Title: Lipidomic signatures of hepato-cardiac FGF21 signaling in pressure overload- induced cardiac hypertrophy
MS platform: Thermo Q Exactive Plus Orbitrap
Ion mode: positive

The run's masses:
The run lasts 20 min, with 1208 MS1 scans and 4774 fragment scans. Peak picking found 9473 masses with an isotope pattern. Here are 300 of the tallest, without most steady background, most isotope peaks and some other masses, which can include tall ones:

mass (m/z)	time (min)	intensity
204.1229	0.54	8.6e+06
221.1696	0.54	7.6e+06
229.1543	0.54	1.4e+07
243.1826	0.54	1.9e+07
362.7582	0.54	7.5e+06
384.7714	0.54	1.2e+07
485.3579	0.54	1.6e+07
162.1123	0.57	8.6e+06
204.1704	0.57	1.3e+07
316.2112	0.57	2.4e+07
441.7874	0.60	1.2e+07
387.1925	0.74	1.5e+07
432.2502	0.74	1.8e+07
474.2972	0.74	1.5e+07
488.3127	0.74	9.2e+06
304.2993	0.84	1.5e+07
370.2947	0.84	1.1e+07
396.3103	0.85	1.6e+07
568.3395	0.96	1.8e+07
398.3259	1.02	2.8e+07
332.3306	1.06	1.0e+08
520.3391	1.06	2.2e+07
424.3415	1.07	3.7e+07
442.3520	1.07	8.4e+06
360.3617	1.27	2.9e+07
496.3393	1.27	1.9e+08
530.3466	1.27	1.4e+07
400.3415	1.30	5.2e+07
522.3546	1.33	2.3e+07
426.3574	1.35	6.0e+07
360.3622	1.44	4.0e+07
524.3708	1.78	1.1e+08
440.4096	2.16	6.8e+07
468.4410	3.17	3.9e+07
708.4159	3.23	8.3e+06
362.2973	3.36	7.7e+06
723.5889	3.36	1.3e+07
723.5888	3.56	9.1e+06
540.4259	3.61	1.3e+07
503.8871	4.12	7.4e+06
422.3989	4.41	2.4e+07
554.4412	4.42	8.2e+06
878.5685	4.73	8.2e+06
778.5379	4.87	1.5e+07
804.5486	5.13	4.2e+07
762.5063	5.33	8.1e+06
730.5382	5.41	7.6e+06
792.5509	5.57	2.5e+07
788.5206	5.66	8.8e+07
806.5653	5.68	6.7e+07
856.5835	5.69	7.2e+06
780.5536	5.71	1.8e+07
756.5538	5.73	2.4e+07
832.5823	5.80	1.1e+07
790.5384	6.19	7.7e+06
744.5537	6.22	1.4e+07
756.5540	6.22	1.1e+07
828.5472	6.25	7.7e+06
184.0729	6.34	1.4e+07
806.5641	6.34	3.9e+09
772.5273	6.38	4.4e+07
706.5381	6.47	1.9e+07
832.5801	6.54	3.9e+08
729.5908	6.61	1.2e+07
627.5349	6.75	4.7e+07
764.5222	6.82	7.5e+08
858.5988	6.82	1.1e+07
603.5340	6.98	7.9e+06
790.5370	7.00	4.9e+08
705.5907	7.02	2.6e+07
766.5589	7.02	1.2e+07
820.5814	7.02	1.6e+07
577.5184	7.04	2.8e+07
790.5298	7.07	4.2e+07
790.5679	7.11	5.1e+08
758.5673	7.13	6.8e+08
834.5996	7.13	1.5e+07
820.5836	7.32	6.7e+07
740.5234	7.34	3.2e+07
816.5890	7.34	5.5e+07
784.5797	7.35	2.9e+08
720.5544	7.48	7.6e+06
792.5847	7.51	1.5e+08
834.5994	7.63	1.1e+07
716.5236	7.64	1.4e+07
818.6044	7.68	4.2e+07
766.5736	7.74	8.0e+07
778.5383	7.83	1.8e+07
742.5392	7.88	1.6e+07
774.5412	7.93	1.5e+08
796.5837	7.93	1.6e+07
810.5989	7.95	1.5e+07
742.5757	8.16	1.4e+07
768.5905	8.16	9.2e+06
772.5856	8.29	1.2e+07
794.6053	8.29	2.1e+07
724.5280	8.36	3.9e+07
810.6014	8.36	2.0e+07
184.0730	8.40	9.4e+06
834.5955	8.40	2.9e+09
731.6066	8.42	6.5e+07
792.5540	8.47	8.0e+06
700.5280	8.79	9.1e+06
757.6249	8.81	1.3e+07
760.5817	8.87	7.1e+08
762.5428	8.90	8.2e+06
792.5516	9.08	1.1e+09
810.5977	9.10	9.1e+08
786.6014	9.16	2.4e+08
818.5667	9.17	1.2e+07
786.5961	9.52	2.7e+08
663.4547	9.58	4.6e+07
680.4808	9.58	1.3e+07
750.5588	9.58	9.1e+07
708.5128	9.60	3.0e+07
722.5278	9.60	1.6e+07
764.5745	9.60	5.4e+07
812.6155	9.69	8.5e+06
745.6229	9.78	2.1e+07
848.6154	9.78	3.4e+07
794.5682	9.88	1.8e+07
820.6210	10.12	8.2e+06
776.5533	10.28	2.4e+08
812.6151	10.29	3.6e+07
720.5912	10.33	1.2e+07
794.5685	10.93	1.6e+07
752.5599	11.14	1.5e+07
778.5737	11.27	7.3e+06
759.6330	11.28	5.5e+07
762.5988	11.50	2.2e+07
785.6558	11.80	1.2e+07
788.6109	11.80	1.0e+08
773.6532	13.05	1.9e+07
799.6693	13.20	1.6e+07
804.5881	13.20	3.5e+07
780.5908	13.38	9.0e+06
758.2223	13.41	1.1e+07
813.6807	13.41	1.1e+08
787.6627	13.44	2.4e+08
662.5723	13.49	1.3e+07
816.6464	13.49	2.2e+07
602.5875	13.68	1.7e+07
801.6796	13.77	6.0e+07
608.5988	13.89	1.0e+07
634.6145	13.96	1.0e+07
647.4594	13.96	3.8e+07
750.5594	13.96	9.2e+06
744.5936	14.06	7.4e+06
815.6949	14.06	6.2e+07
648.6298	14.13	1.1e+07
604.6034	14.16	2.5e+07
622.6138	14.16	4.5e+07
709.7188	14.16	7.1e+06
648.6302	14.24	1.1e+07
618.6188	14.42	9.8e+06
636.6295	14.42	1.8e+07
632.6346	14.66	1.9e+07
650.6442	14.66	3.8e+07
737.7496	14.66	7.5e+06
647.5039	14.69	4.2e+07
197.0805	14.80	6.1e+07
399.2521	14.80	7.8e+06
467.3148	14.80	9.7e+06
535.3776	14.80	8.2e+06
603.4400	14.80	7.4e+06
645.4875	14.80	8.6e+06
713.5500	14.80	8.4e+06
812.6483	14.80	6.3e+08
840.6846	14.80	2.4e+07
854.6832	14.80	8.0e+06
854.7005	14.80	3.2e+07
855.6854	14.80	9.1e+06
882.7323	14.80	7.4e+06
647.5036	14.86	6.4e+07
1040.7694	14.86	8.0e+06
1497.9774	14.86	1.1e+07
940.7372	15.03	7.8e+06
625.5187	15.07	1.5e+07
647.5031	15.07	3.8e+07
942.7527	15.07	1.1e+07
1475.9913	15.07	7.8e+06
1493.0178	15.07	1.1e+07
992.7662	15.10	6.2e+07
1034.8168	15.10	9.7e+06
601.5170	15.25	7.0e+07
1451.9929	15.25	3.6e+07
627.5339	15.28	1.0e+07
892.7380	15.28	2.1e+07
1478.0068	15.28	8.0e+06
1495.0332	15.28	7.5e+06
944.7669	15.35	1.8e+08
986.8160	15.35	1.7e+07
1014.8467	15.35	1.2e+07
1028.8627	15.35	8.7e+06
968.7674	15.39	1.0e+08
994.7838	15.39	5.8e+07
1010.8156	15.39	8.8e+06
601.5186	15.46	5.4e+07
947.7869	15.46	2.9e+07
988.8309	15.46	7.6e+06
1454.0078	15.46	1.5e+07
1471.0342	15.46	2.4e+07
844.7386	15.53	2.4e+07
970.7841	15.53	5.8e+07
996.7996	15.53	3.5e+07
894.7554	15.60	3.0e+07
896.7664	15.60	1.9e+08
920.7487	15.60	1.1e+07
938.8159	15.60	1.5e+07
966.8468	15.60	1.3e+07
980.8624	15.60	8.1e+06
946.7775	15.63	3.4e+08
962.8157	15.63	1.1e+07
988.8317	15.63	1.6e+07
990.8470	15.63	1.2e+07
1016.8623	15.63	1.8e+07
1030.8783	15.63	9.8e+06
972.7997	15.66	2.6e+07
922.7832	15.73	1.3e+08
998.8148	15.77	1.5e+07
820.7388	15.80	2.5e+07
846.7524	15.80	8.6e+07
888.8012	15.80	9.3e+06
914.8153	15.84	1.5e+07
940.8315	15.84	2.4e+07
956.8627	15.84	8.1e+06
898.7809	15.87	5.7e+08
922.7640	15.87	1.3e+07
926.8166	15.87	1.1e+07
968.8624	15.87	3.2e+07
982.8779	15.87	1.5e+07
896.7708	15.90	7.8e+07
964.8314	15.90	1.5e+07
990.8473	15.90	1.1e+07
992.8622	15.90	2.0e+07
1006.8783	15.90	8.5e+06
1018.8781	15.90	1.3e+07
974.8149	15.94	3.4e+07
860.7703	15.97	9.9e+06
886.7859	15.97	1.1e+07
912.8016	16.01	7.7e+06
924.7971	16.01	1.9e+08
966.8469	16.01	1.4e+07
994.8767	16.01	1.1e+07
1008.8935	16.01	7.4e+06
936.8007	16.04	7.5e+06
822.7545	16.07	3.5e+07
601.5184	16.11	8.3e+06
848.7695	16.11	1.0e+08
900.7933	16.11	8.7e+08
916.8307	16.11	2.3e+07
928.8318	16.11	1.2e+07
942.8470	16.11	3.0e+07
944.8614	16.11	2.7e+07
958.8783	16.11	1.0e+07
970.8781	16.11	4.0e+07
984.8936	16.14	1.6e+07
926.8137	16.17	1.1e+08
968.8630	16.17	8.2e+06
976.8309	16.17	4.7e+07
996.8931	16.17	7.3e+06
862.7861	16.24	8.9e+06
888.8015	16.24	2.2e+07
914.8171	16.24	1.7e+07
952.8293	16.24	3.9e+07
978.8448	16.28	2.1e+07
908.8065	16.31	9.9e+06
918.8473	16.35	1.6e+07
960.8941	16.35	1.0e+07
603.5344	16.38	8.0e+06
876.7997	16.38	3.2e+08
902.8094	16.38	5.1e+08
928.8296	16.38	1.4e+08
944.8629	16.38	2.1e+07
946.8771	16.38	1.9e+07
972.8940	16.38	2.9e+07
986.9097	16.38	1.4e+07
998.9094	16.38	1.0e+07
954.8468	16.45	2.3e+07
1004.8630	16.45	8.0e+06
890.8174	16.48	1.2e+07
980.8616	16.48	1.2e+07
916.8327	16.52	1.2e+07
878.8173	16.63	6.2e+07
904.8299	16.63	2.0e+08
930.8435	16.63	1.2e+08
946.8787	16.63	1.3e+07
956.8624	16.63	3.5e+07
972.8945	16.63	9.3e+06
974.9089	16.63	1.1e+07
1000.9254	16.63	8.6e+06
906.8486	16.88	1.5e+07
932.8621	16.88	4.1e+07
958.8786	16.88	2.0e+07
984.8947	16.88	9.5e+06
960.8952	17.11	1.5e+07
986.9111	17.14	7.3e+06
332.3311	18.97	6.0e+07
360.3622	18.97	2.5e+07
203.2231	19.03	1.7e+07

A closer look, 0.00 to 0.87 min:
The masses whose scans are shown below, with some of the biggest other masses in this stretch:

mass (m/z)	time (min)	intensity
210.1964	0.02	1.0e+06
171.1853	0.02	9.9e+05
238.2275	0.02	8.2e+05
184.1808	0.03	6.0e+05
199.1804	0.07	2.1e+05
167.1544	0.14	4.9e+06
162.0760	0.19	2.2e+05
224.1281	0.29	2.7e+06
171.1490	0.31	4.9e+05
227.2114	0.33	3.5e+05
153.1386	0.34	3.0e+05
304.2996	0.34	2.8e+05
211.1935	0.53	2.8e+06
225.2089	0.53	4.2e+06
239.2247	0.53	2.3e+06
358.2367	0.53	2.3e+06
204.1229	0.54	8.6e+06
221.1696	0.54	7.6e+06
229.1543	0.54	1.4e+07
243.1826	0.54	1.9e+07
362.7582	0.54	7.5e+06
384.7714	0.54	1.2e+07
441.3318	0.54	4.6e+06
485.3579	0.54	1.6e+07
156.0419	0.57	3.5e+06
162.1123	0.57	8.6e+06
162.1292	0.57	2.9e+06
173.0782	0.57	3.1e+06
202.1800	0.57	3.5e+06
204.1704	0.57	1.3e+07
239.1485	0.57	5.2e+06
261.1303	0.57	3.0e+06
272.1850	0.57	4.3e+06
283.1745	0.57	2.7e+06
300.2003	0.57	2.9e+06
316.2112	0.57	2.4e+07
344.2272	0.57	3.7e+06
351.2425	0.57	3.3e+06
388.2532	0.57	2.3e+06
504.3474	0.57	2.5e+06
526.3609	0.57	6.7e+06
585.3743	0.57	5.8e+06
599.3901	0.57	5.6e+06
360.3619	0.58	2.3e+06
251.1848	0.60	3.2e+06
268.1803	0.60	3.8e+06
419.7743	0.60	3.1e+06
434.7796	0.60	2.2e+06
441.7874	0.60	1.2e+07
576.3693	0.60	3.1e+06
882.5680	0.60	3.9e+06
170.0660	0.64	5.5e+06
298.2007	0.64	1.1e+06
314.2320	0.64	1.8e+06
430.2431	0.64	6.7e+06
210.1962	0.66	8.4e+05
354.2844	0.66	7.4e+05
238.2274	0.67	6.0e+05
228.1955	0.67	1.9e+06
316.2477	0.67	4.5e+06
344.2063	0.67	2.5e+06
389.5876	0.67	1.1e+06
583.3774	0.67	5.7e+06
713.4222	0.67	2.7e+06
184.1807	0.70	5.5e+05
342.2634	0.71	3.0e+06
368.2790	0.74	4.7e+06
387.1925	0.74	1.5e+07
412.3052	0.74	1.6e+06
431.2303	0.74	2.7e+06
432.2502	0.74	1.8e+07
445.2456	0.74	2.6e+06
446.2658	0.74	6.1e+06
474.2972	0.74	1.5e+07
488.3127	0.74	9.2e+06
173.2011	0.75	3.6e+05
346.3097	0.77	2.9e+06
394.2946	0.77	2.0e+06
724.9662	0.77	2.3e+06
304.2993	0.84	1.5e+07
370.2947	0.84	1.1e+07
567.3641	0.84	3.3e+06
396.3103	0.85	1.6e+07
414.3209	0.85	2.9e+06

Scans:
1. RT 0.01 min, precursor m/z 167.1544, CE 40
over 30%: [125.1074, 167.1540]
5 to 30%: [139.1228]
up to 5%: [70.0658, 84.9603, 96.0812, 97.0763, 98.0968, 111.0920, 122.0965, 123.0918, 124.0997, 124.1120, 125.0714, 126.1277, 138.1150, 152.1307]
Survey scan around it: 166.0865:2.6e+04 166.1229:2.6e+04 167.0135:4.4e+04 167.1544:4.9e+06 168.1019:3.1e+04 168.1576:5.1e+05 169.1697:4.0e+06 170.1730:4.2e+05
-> Composition C10H19N2+; not identified further. (p = 0.99).
Peak assignments:
  70.0658 C4H8N+
  96.0812 C6H10N+
  97.0763 C5H9N2+
  98.0968 C6H12N+
  111.0920 C6H11N2+
  122.0965 C8H12N+
  123.0918 C7H11N2+
  124.1120 C8H14N+
  125.1074 C7H13N2+
  126.1277 C8H16N+
  139.1228 C8H15N2+
  167.1540 precursor

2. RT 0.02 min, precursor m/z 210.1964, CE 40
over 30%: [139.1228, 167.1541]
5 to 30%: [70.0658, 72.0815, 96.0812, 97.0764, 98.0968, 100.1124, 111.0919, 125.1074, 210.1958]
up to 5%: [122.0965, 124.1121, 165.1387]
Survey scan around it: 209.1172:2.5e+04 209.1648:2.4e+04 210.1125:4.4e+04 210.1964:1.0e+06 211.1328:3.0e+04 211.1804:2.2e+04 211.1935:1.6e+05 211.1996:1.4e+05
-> Composition C12H24N3+; not identified further. (p = 0.98).
Peak assignments:
  70.0658 C4H8N+
  72.0815 C4H10N+
  96.0812 C6H10N+
  97.0764 C5H9N2+
  98.0968 C6H12N+
  100.1124 C6H14N+
  111.0919 C6H11N2+
  122.0965 C8H12N+
  125.1074 C7H13N2+
  139.1228 C8H15N2+
  167.1541 C10H19N2+
  210.1958 precursor

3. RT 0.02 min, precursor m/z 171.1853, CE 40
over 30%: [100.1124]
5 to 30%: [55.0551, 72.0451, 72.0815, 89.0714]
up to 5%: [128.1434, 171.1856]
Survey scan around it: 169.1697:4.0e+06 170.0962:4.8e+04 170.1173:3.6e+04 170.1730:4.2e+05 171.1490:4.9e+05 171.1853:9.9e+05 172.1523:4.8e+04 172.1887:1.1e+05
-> Ion C10H23N2+, likely [M+H]+ of C10H22N2; structure open. (p = 0.89).
Peak assignments:
  55.0551 C4H7+
  72.0815 C4H10N+
  100.1124 C6H14N+
  128.1434 C8H18N+
  171.1856 precursor

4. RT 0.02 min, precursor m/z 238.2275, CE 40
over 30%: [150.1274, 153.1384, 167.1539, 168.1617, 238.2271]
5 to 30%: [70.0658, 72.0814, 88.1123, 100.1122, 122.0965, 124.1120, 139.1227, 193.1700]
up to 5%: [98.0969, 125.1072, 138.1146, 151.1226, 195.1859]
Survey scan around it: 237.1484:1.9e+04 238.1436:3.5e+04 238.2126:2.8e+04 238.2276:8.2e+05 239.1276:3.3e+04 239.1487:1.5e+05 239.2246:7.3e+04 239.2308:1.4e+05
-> Composition C14H28N3+; not identified further. (p = 0.95).
Peak assignments:
  70.0658 C4H8N+
  72.0814 C4H10N+
  88.1123 C5H14N+
  98.0969 C6H12N+
  100.1122 C6H14N+
  122.0965 C8H12N+
  124.1120 C8H14N+
  125.1072 C7H13N2+
  139.1227 C8H15N2+
  150.1274 C10H16N+
  153.1384 C9H17N2+
  167.1539 C10H19N2+
  193.1700 C12H21N2+
  238.2271 precursor

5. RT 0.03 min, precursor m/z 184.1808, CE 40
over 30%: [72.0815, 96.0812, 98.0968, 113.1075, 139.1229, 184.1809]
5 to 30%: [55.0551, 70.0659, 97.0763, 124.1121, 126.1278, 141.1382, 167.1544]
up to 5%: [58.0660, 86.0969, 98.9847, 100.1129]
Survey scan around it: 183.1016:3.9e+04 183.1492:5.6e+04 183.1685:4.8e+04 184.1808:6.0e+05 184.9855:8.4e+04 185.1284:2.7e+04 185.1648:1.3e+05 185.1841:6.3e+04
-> Composition C10H22N3+; not identified further. (p = 0.99).
Peak assignments:
  55.0551 C4H7+
  58.0660 C3H8N+
  70.0659 C4H8N+
  72.0815 C4H10N+
  86.0969 C5H12N+
  96.0812 C6H10N+
  97.0763 C5H9N2+
  98.0968 C6H12N+
  113.1075 C6H13N2+
  124.1121 C8H14N+
  126.1278 C8H16N+
  139.1229 C8H15N2+
  141.1382 C8H17N2+
  167.1544 C10H19N2+
  184.1809 precursor
Candidates for C10H21N3 [M+H]+, with the chance of each:
  N'-(3,4,5,6-tetrahydro-2H-azepin-7-yl)butane-1,4-diamine, NCCCCNC1=NCCCCC1, p=0.21
  something else, p=0.79

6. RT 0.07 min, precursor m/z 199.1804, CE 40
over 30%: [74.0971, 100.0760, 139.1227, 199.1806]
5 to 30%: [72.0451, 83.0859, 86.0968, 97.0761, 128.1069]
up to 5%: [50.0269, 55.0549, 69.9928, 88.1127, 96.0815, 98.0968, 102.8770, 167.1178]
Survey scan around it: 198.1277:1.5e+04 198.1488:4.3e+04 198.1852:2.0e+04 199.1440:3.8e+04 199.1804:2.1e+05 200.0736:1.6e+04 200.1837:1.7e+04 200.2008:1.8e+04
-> Ion C11H23N2O+, likely [M+H]+ of C11H22N2O; structure open. (p = 0.91).
Peak assignments:
  55.0549 C4H7+
  72.0451 C3H6NO+
  74.0971 C4H12N+
  83.0859 C6H11+
  86.0968 C5H12N+
  88.1127 C5H14N+
  96.0815 C6H10N+
  97.0761 C5H9N2+
  98.0968 C6H12N+
  100.0760 C5H10NO+
  128.1069 C7H14NO+
  139.1227 C8H15N2+
  199.1806 precursor
Candidates for C11H22N2O [M+H]+, with the chance of each:
  3-cyclohexyl-1,1-diethylurea, CCN(CC)C(=O)NC1CCCCC1, p=0.20
  something else, p=0.80

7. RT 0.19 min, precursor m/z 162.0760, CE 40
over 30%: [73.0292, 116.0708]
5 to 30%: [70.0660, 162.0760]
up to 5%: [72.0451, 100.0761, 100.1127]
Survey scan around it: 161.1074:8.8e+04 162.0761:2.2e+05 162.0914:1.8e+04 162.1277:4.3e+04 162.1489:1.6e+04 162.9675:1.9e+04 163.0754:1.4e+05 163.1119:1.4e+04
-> Composition C6H12NO4+; not identified further. (p = 0.99).
Peak assignments:
  70.0660 C4H8N+
  72.0451 C3H6NO+
  73.0292 C3H5O2+
  116.0708 C5H10NO2+
  162.0760 precursor

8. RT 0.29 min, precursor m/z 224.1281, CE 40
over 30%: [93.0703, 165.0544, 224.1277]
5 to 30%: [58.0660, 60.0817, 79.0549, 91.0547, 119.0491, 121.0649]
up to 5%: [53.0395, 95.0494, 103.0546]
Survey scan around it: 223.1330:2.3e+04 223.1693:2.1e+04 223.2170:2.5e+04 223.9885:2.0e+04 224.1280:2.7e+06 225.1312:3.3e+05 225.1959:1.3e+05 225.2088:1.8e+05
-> Composition C12H18NO3+; not identified further. (p = 1.00).
Peak assignments:
  53.0395 C4H5+
  58.0660 C3H8N+
  60.0817 C3H10N+
  79.0549 C6H7+
  91.0547 C7H7+
  93.0703 C7H9+
  103.0546 C8H7+
  119.0491 C8H7O+
  121.0649 C8H9O+
  165.0544 C9H9O3+
  224.1277 precursor
Candidates for C12H18NO3 [M]+, with the chance of each:
  tyrosine betaine, C[N+](C)(C)C(Cc1ccc(O)cc1)C(=O)O, p=0.10
  C[N+](C)(C)CC(OC(=O)O)c1ccccc1 (in silico), p=0.05
  something else, p=0.85

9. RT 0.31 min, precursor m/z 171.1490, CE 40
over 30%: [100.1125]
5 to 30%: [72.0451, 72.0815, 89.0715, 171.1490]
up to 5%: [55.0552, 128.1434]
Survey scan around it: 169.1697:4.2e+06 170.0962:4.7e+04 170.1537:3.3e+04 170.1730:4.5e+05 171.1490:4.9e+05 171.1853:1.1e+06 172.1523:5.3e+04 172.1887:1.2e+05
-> Ion C9H19N2O+, likely [M+H]+ of C9H18N2O; structure open. (p = 0.92).
Peak assignments:
  55.0552 C4H7+
  72.0451 C3H6NO+
  72.0815 C4H10N+
  89.0715 C3H9N2O+
  100.1125 C6H14N+
  128.1434 C8H18N+
  171.1490 precursor
Candidates for C9H18N2O [M+H]+, with the chance of each:
  3-amino-N-cyclohexylpropanamide, NCCC(=O)NC1CCCCC1, p=0.04
  1-Cyclohexyl-3-ethylurea, CCNC(=O)NC1CCCCC1, p=0.04
  2-amino-N-cyclohexylpropanamide, CC(N)C(=O)NC1CCCCC1, p=0.03
  something else, p=0.89

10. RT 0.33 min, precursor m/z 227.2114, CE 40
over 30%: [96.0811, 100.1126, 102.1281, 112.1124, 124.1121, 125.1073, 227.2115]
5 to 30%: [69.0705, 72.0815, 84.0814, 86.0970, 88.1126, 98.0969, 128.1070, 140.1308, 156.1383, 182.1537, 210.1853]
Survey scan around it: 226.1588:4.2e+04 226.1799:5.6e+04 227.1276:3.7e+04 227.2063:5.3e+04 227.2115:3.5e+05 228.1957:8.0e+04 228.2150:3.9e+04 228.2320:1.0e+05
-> Ion C13H27N2O+, likely [M+H]+ of C13H26N2O; structure open. (p = 0.71).
Peak assignments:
  69.0705 C5H9+
  72.0815 C4H10N+
  84.0814 C5H10N+
  86.0970 C5H12N+
  88.1126 C5H14N+
  96.0811 C6H10N+
  98.0969 C6H12N+
  100.1126 C6H14N+
  102.1281 C6H16N+
  112.1124 C7H14N+
  124.1121 C8H14N+
  125.1073 C7H13N2+
  128.1070 C7H14NO+
  156.1383 C9H18NO+
  182.1537 C11H20NO+
  210.1853 C13H24NO+
  227.2115 precursor

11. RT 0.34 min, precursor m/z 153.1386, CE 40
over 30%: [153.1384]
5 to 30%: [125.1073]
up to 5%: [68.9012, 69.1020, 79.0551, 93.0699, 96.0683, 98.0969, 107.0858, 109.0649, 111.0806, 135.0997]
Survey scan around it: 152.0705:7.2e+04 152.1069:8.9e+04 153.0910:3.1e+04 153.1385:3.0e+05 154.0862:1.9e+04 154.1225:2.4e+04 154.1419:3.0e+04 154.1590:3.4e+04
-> Composition C9H17N2+; not identified further. (p = 0.99).
Peak assignments:
  79.0551 C6H7+
  93.0699 C7H9+
  98.0969 C6H12N+
  107.0858 C8H11+
  125.1073 C7H13N2+
  153.1384 precursor

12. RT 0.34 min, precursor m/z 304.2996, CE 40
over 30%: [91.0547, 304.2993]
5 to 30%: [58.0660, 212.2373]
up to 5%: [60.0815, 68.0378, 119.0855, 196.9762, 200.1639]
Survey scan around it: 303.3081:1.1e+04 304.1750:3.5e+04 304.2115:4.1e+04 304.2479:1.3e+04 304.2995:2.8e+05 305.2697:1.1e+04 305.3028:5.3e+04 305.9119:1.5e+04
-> Benzododecinium, CCCCCCCCCCCC[N+](C)(C)Cc1ccccc1 or a close isomer (C21H38N, [M]+). (p = 0.96).
Peak assignments:
  58.0660 C3H8N+
  60.0815 C3H10N+
  91.0547 C7H7+
  119.0855 C9H11+
  212.2373 C14H30N+
  304.2993 precursor

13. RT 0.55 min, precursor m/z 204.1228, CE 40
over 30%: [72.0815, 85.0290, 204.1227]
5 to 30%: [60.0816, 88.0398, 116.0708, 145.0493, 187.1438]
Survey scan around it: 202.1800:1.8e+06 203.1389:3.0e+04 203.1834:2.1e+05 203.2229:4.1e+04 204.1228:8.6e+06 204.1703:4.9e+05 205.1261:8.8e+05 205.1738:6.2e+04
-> Composition C9H18NO4+; not identified further. (p = 0.99).
Peak assignments:
  60.0816 C3H10N+
  72.0815 C4H10N+
  85.0290 C4H5O2+
  88.0398 C3H6NO2+
  116.0708 C5H10NO2+
  145.0493 C6H9O4+
  204.1227 precursor

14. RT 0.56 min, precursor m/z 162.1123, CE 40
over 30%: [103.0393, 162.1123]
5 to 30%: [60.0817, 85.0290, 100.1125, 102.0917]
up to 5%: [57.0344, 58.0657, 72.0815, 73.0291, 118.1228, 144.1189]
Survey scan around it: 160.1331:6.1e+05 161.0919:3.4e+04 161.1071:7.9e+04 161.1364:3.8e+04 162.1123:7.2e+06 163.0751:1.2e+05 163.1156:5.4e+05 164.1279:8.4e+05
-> Composition C7H16NO3+; not identified further. (p = 1.00).
Peak assignments:
  57.0344 C3H5O+
  58.0657 C3H8N+
  60.0817 C3H10N+
  72.0815 C4H10N+
  73.0291 C3H5O2+
  85.0290 C4H5O2+
  100.1125 C6H14N+
  102.0917 C5H12NO+
  103.0393 C4H7O3+
  118.1228 C6H16NO+
  162.1123 precursor

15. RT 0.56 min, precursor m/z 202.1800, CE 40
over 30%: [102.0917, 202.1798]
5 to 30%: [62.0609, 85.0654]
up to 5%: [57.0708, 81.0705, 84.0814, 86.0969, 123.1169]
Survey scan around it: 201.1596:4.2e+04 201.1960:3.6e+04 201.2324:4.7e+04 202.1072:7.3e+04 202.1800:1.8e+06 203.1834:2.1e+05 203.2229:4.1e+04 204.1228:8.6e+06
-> [M+H]+, C11H23NO2, CC1(C)CC(O)CC(C)(C)N1CCO, 4-Hydroxy-1-(2-hydroxyethyl)-2,2,6,6-tetramethylpiperidine [level 2].
Peak assignments:
  57.0708 C4H9+
  62.0609 C2H8NO+
  81.0705 C6H9+
  84.0814 C5H10N+ tetrahydropyridinium (piperidine type)
  85.0654 C5H9O+
  102.0917 C5H12NO+
  123.1169 C9H15+
  202.1798 precursor

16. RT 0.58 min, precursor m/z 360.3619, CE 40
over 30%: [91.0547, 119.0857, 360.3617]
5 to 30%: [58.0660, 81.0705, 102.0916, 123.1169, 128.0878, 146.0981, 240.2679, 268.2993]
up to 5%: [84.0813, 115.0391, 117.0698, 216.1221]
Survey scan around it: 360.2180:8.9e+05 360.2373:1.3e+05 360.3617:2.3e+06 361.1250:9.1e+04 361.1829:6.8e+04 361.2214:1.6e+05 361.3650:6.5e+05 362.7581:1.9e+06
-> Ion C25H46N+, likely [M]+ of C25H46N; structure open. (p = 0.94). Likely class: Benzene and substituted derivatives.
Peak assignments:
  58.0660 C3H8N+
  81.0705 C6H9+
  91.0547 C7H7+
  117.0698 C9H9+
  119.0857 C9H11+
  123.1169 C9H15+
  268.2993 C18H38N+
  360.3617 precursor
Candidates for C25H46N [M]+, with the chance of each:
  (4-ethylphenyl)methyl-dimethyl-tetradecylazanium, CCCCCCCCCCCCCC[N+](C)(C)Cc1ccc(CC)cc1, p=0.49
  Cetalkonium, CCCCCCCCCCCCCCCC[N+](C)(C)Cc1ccccc1, p=0.13
  something else, p=0.38

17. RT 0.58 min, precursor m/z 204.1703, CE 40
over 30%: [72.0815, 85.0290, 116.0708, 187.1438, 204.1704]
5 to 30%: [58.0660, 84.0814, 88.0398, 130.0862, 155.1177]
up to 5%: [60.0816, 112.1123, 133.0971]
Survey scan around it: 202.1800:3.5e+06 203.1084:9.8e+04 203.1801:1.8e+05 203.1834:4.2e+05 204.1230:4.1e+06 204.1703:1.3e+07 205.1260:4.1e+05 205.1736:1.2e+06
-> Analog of 3-hydroxypropionyl spermidine (NCCCNCCCCNC(=O)CCO); mass difference -14.0157, -CH2. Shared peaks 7, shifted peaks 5. That gives C9H21N3O2 ([M+H]+). Probably one CH2 fewer (demethylated form or lower homolog); the site is not known. Treat the relationship as a lead only.
Peak assignments:
  58.0660 C3H8N+
  72.0815 C4H10N+
  84.0814 C5H10N+
  88.0398 C3H6NO2+
  112.1123 C7H14N+
  116.0708 C5H10NO2+
  130.0862 C6H12NO2+
  133.0971 C5H13N2O2+
  155.1177 C8H15N2O+
  187.1438 C9H19N2O2+
  204.1704 precursor

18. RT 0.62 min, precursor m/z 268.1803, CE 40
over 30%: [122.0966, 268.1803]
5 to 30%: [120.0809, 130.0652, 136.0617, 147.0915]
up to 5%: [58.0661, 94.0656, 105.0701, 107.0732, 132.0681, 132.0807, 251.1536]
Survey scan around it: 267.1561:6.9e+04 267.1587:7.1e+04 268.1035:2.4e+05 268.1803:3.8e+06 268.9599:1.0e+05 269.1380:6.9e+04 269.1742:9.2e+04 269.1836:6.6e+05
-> Ion C17H22N3+, likely [M+H]+ of C17H21N3; structure open. (p = 0.95).
Peak assignments:
  58.0661 C3H8N+
  94.0656 C6H8N+
  105.0701 C8H9+
  107.0732 C7H9N+•
  120.0809 C8H10N+
  122.0966 C8H12N+
  130.0652 C9H8N+
  147.0915 C9H11N2+
  268.1803 precursor

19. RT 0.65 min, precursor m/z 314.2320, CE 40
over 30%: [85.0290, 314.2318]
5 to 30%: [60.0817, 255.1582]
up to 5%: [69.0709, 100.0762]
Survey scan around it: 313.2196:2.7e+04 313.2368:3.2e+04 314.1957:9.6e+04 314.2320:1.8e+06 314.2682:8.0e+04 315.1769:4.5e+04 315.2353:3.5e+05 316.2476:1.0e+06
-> CAR 10:1, C17H31NO4, [M+H]+; acylcarnitine by its class-specific fragments. Double-bond position and branching are not determined.
Peak assignments:
  60.0817 C3H10N+
  85.0290 C4H5O2+
  314.2318 precursor

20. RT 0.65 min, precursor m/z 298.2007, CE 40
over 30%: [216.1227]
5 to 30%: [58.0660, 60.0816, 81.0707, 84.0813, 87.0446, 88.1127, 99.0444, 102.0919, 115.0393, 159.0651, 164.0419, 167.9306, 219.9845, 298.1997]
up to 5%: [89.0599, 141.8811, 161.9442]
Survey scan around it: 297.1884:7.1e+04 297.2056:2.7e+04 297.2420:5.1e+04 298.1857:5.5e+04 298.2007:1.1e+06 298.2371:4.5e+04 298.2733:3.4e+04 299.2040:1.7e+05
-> Composition C16H28NO4+; not identified further. (p = 1.00).
Peak assignments:
  58.0660 C3H8N+
  60.0816 C3H10N+
  81.0707 C6H9+
  84.0813 C5H10N+
  87.0446 C4H7O2+
  88.1127 C5H14N+
  99.0444 C5H7O2+
  102.0919 C5H12NO+
  115.0393 C5H7O3+
  159.0651 C7H11O4+
  216.1227 C10H18NO4+
  298.1997 precursor

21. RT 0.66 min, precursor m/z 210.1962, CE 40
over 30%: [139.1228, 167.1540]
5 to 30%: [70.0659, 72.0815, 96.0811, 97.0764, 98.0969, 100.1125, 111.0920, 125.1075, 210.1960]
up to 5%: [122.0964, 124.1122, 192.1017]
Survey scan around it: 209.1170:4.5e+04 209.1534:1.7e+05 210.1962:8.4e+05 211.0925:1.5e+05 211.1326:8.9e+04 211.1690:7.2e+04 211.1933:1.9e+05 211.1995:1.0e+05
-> Composition C12H24N3+; not identified further. (p = 0.98).
Peak assignments:
  70.0659 C4H8N+
  72.0815 C4H10N+
  96.0811 C6H10N+
  97.0764 C5H9N2+
  98.0969 C6H12N+
  100.1125 C6H14N+
  111.0920 C6H11N2+
  122.0964 C8H12N+
  125.1075 C7H13N2+
  139.1228 C8H15N2+
  167.1540 C10H19N2+
  210.1960 precursor

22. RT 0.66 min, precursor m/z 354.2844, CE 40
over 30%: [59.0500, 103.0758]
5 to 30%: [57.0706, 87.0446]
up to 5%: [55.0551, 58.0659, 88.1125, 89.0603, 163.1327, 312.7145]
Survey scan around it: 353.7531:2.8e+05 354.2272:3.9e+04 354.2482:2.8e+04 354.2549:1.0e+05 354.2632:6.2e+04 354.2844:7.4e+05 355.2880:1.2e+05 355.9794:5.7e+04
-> Ion C17H40NO6+, likely [M+NH4]+ of C17H36O6; structure open. (p = 0.93).
Peak assignments:
  57.0706 C4H9+
  59.0500 C3H7O+
  87.0446 C4H7O2+
  89.0603 C4H9O2+
  103.0758 C5H11O2+
Candidates for C17H36O6 [M+NH4]+, with the chance of each:
  CCCCOCCOCCOCOCCOCCOCCCC, p=0.28
  something else, p=0.72

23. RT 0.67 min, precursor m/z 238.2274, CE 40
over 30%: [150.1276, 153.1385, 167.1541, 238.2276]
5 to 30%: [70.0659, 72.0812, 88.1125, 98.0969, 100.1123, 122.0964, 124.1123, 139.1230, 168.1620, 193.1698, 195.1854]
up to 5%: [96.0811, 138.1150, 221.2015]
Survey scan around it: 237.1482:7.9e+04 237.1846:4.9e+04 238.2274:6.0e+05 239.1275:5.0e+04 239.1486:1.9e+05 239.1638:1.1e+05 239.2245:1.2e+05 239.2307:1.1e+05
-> Composition C14H28N3+; not identified further. (p = 0.95).
Peak assignments:
  70.0659 C4H8N+
  72.0812 C4H10N+
  88.1125 C5H14N+
  96.0811 C6H10N+
  98.0969 C6H12N+
  100.1123 C6H14N+
  122.0964 C8H12N+
  124.1123 C8H14N+
  139.1230 C8H15N2+
  150.1276 C10H16N+
  153.1385 C9H17N2+
  167.1541 C10H19N2+
  193.1698 C12H21N2+
  195.1854 C12H23N2+
  221.2015 C14H25N2+
  238.2276 precursor

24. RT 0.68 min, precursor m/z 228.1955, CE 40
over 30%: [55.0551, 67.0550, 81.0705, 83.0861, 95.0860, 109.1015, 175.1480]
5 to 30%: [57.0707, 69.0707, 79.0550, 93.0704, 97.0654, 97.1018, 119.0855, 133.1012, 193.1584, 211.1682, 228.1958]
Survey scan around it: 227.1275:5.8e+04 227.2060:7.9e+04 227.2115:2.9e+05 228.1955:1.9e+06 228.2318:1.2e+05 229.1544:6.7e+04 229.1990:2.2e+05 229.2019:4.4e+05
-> Composition C13H26NO2+; not identified further. (p = 1.00).
Peak assignments:
  55.0551 C4H7+
  57.0707 C4H9+
  67.0550 C5H7+
  69.0707 C5H9+
  79.0550 C6H7+
  81.0705 C6H9+
  83.0861 C6H11+
  93.0704 C7H9+
  95.0860 C7H11+
  97.0654 C6H9O+
  97.1018 C7H13+
  109.1015 C8H13+
  119.0855 C9H11+
  133.1012 C10H13+
  175.1480 C13H19+
  193.1584 C13H21O+
  228.1958 precursor

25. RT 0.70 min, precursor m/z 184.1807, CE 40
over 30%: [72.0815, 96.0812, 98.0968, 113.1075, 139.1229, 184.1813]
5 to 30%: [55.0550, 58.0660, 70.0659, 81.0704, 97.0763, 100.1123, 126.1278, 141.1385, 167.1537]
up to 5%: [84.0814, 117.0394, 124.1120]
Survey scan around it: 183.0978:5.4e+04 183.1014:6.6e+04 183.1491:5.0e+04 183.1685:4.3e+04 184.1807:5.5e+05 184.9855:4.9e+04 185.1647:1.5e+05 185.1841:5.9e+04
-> Composition C10H22N3+; not identified further. (p = 0.99).
Peak assignments:
  55.0550 C4H7+
  58.0660 C3H8N+
  70.0659 C4H8N+
  72.0815 C4H10N+
  81.0704 C6H9+
  84.0814 C5H10N+
  96.0812 C6H10N+
  97.0763 C5H9N2+
  98.0968 C6H12N+
  100.1123 C6H14N+
  113.1075 C6H13N2+
  126.1278 C8H16N+
  139.1229 C8H15N2+
  141.1385 C8H17N2+
  184.1813 precursor
Candidates for C10H21N3 [M+H]+, with the chance of each:
  N'-(3,4,5,6-tetrahydro-2H-azepin-7-yl)butane-1,4-diamine, NCCCCNC1=NCCCCC1, p=0.21
  something else, p=0.79

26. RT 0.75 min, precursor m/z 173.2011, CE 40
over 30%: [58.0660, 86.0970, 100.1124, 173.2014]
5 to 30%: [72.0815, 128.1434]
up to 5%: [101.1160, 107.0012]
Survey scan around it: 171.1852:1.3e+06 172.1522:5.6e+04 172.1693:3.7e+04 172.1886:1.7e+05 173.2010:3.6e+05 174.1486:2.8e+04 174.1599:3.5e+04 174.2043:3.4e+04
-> Ion C10H25N2+, likely [M+H]+ of C10H24N2; structure open. (p = 0.98).
Peak assignments:
  58.0660 C3H8N+
  72.0815 C4H10N+
  86.0970 C5H12N+
  100.1124 C6H14N+
  128.1434 C8H18N+
  173.2014 precursor
Candidates for C10H24N2 [M+H]+, with the chance of each:
  1-N,1-N,3-N-triethylbutane-1,3-diamine, CCNC(C)CCN(CC)CC, p=0.14
  something else, p=0.86

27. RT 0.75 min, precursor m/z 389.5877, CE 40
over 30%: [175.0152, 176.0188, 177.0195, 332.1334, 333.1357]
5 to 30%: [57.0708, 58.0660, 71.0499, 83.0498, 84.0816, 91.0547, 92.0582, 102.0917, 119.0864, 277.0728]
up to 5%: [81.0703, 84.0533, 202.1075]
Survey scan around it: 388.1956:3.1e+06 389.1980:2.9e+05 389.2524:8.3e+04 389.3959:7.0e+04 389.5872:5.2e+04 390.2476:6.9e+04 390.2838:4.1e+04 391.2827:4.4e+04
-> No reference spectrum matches. No confident formula. Fragments with one fitting formula: 119.0864 C9H11+, 91.0547 C7H7+, 84.0816 C5H10N+, 83.0498 C5H7O+, 71.0499 C4H7O+, 58.0660 C3H8N+, 57.0708 C4H9+. The spectrum may be mixed.

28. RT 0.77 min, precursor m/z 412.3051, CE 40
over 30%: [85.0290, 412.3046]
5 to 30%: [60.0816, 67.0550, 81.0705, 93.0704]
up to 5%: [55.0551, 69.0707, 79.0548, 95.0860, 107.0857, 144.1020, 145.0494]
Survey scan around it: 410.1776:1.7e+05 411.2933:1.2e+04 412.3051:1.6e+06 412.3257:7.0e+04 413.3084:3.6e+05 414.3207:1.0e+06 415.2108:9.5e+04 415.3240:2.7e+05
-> acylcarnitine; CAR 16:2;O; C23H41NO5; [M+H]+.
Peak assignments:
  60.0816 C3H10N+
  67.0550 C5H7+
  79.0548 C6H7+
  81.0705 C6H9+
  85.0290 C4H5O2+
  93.0704 C7H9+
  95.0860 C7H11+
  412.3046 precursor

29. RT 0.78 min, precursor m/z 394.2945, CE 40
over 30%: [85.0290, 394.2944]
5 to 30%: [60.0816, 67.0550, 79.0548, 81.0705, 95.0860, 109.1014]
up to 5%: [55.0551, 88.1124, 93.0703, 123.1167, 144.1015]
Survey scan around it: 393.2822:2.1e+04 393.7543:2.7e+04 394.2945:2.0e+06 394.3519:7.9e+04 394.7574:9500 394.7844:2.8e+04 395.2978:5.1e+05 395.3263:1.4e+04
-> CAR 16:3, C23H39NO4, [M+H]+; acylcarnitine by its class-specific fragments.
Peak assignments:
  60.0816 C3H10N+
  67.0550 C5H7+
  79.0548 C6H7+
  81.0705 C6H9+
  85.0290 C4H5O2+
  93.0703 C7H9+
  95.0860 C7H11+
  109.1014 C8H13+
  394.2944 precursor

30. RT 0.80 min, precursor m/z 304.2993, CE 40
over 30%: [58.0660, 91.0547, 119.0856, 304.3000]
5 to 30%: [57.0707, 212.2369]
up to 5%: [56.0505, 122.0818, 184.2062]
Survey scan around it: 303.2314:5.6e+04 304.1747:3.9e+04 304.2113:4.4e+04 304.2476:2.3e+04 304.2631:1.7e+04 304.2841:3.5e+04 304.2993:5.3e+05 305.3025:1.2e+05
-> Composition C21H38N+; not identified further. (p = 1.00).
Peak assignments:
  57.0707 C4H9+
  58.0660 C3H8N+
  91.0547 C7H7+
  119.0856 C9H11+
  184.2062 C12H26N+
  212.2369 C14H30N+
  304.3000 precursor

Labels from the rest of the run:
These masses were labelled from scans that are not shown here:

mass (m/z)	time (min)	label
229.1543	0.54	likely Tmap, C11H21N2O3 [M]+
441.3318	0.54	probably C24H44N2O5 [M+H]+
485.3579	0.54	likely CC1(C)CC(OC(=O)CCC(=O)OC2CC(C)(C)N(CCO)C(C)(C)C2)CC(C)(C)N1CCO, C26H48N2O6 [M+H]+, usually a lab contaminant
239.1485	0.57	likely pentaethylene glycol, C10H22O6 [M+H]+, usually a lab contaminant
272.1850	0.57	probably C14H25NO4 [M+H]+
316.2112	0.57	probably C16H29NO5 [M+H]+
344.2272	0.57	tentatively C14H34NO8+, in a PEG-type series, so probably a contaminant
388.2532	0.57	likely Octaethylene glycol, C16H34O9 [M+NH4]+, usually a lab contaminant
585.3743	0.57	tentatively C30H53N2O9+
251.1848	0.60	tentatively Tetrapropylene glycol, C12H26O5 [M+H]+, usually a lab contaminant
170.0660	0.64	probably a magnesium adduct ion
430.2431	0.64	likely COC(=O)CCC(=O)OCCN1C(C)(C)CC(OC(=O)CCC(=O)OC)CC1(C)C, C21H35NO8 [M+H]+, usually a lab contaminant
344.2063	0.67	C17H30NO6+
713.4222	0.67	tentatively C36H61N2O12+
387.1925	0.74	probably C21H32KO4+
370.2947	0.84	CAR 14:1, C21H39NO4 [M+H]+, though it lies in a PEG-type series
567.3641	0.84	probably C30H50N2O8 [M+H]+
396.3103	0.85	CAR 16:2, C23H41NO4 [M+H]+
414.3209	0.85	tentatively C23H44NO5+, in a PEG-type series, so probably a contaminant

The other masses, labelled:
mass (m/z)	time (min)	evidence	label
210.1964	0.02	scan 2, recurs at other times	C12H24N3+ (perhaps background, or a peak's tail)
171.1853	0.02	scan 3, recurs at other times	probably C10H22N2 [M+H]+ (perhaps background, or a peak's tail)
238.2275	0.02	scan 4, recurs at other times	C14H28N3+ (perhaps background, or a peak's tail)
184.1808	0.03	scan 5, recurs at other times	C10H22N3+ (perhaps background, or a peak's tail)
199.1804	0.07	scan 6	probably C11H22N2O [M+H]+
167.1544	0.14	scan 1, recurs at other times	C10H19N2+ (perhaps background, or a peak's tail)
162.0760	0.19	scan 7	C6H12NO4+
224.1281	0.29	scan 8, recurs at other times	C12H18NO3+ (perhaps background, or a peak's tail)
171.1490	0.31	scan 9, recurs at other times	probably C9H18N2O [M+H]+ (perhaps background, or a peak's tail)
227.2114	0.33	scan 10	probably C13H26N2O [M+H]+
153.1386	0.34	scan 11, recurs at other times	C9H17N2+ (perhaps background, or a peak's tail)
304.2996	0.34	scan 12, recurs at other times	Benzododecinium or an isomer, C21H38N [M]+, usually a lab contaminant (perhaps background, or a peak's tail)
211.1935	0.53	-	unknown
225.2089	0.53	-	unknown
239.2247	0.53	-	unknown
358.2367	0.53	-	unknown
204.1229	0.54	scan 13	C9H18NO4+
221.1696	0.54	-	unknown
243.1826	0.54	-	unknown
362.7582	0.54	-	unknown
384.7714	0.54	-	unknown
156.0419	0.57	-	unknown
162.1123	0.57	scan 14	C7H16NO3+
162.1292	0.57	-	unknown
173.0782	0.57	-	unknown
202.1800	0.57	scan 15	putatively 4-Hydroxy-1-(2-hydroxyethyl)-2,2,6,6-tetramethylpiperidine, C11H23NO2 [M+H]+, usually a lab contaminant
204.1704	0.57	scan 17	probably C9H21N3O2 [M+H]+
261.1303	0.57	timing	probably [M+Na]+ of the molecule that gives 239.1485 (likely pentaethylene glycol), usually a lab contaminant
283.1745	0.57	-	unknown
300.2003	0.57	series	probably a PEG-type polymer or detergent, one of a series with steps of C2H4O
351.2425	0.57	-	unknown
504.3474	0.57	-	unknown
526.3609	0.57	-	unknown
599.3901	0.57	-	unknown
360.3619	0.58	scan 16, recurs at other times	probably C25H46N [M]+ (perhaps background, or a peak's tail)
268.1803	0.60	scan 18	probably C17H21N3 [M+H]+
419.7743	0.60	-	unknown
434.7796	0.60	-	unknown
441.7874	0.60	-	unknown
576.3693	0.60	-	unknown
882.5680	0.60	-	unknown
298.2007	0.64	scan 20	C16H28NO4+
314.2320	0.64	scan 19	CAR 10:1, C17H31NO4 [M+H]+
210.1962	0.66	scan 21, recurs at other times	C12H24N3+ (perhaps background, or a peak's tail)
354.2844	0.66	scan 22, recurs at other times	probably C17H36O6 [M+NH4]+ (perhaps background, or a peak's tail)
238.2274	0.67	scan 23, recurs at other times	C14H28N3+ (perhaps background, or a peak's tail)
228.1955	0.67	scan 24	C13H26NO2+
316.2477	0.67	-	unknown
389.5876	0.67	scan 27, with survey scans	probably an isotope peak of 389.2532
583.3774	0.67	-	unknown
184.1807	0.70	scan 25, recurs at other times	C10H22N3+ (perhaps background, or a peak's tail)
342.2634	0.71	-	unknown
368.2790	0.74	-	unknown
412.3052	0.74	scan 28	CAR 16:2;O, C23H41NO5 [M+H]+
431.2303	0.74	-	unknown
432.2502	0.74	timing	probably [M+K]+ of the molecule that gives 394.2946 (CAR 16:3)
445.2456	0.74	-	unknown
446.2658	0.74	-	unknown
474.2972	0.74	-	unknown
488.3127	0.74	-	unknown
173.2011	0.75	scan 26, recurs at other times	probably C10H24N2 [M+H]+ (perhaps background, or a peak's tail)
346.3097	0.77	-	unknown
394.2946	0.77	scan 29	CAR 16:3, C23H39NO4 [M+H]+
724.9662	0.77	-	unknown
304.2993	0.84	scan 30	C21H38N+

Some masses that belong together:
- At 0.57 min, 2 masses probably come from one molecule, likely pentaethylene glycol (C10H22O6), usually a lab contaminant: 239.1485 [M+H]+ and 261.1303 [M+Na]+.
- At 0.77 min, 2 masses probably come from one molecule, CAR 16:3 (C23H39NO4): 394.2946 [M+H]+ and 432.2502 [M+K]+.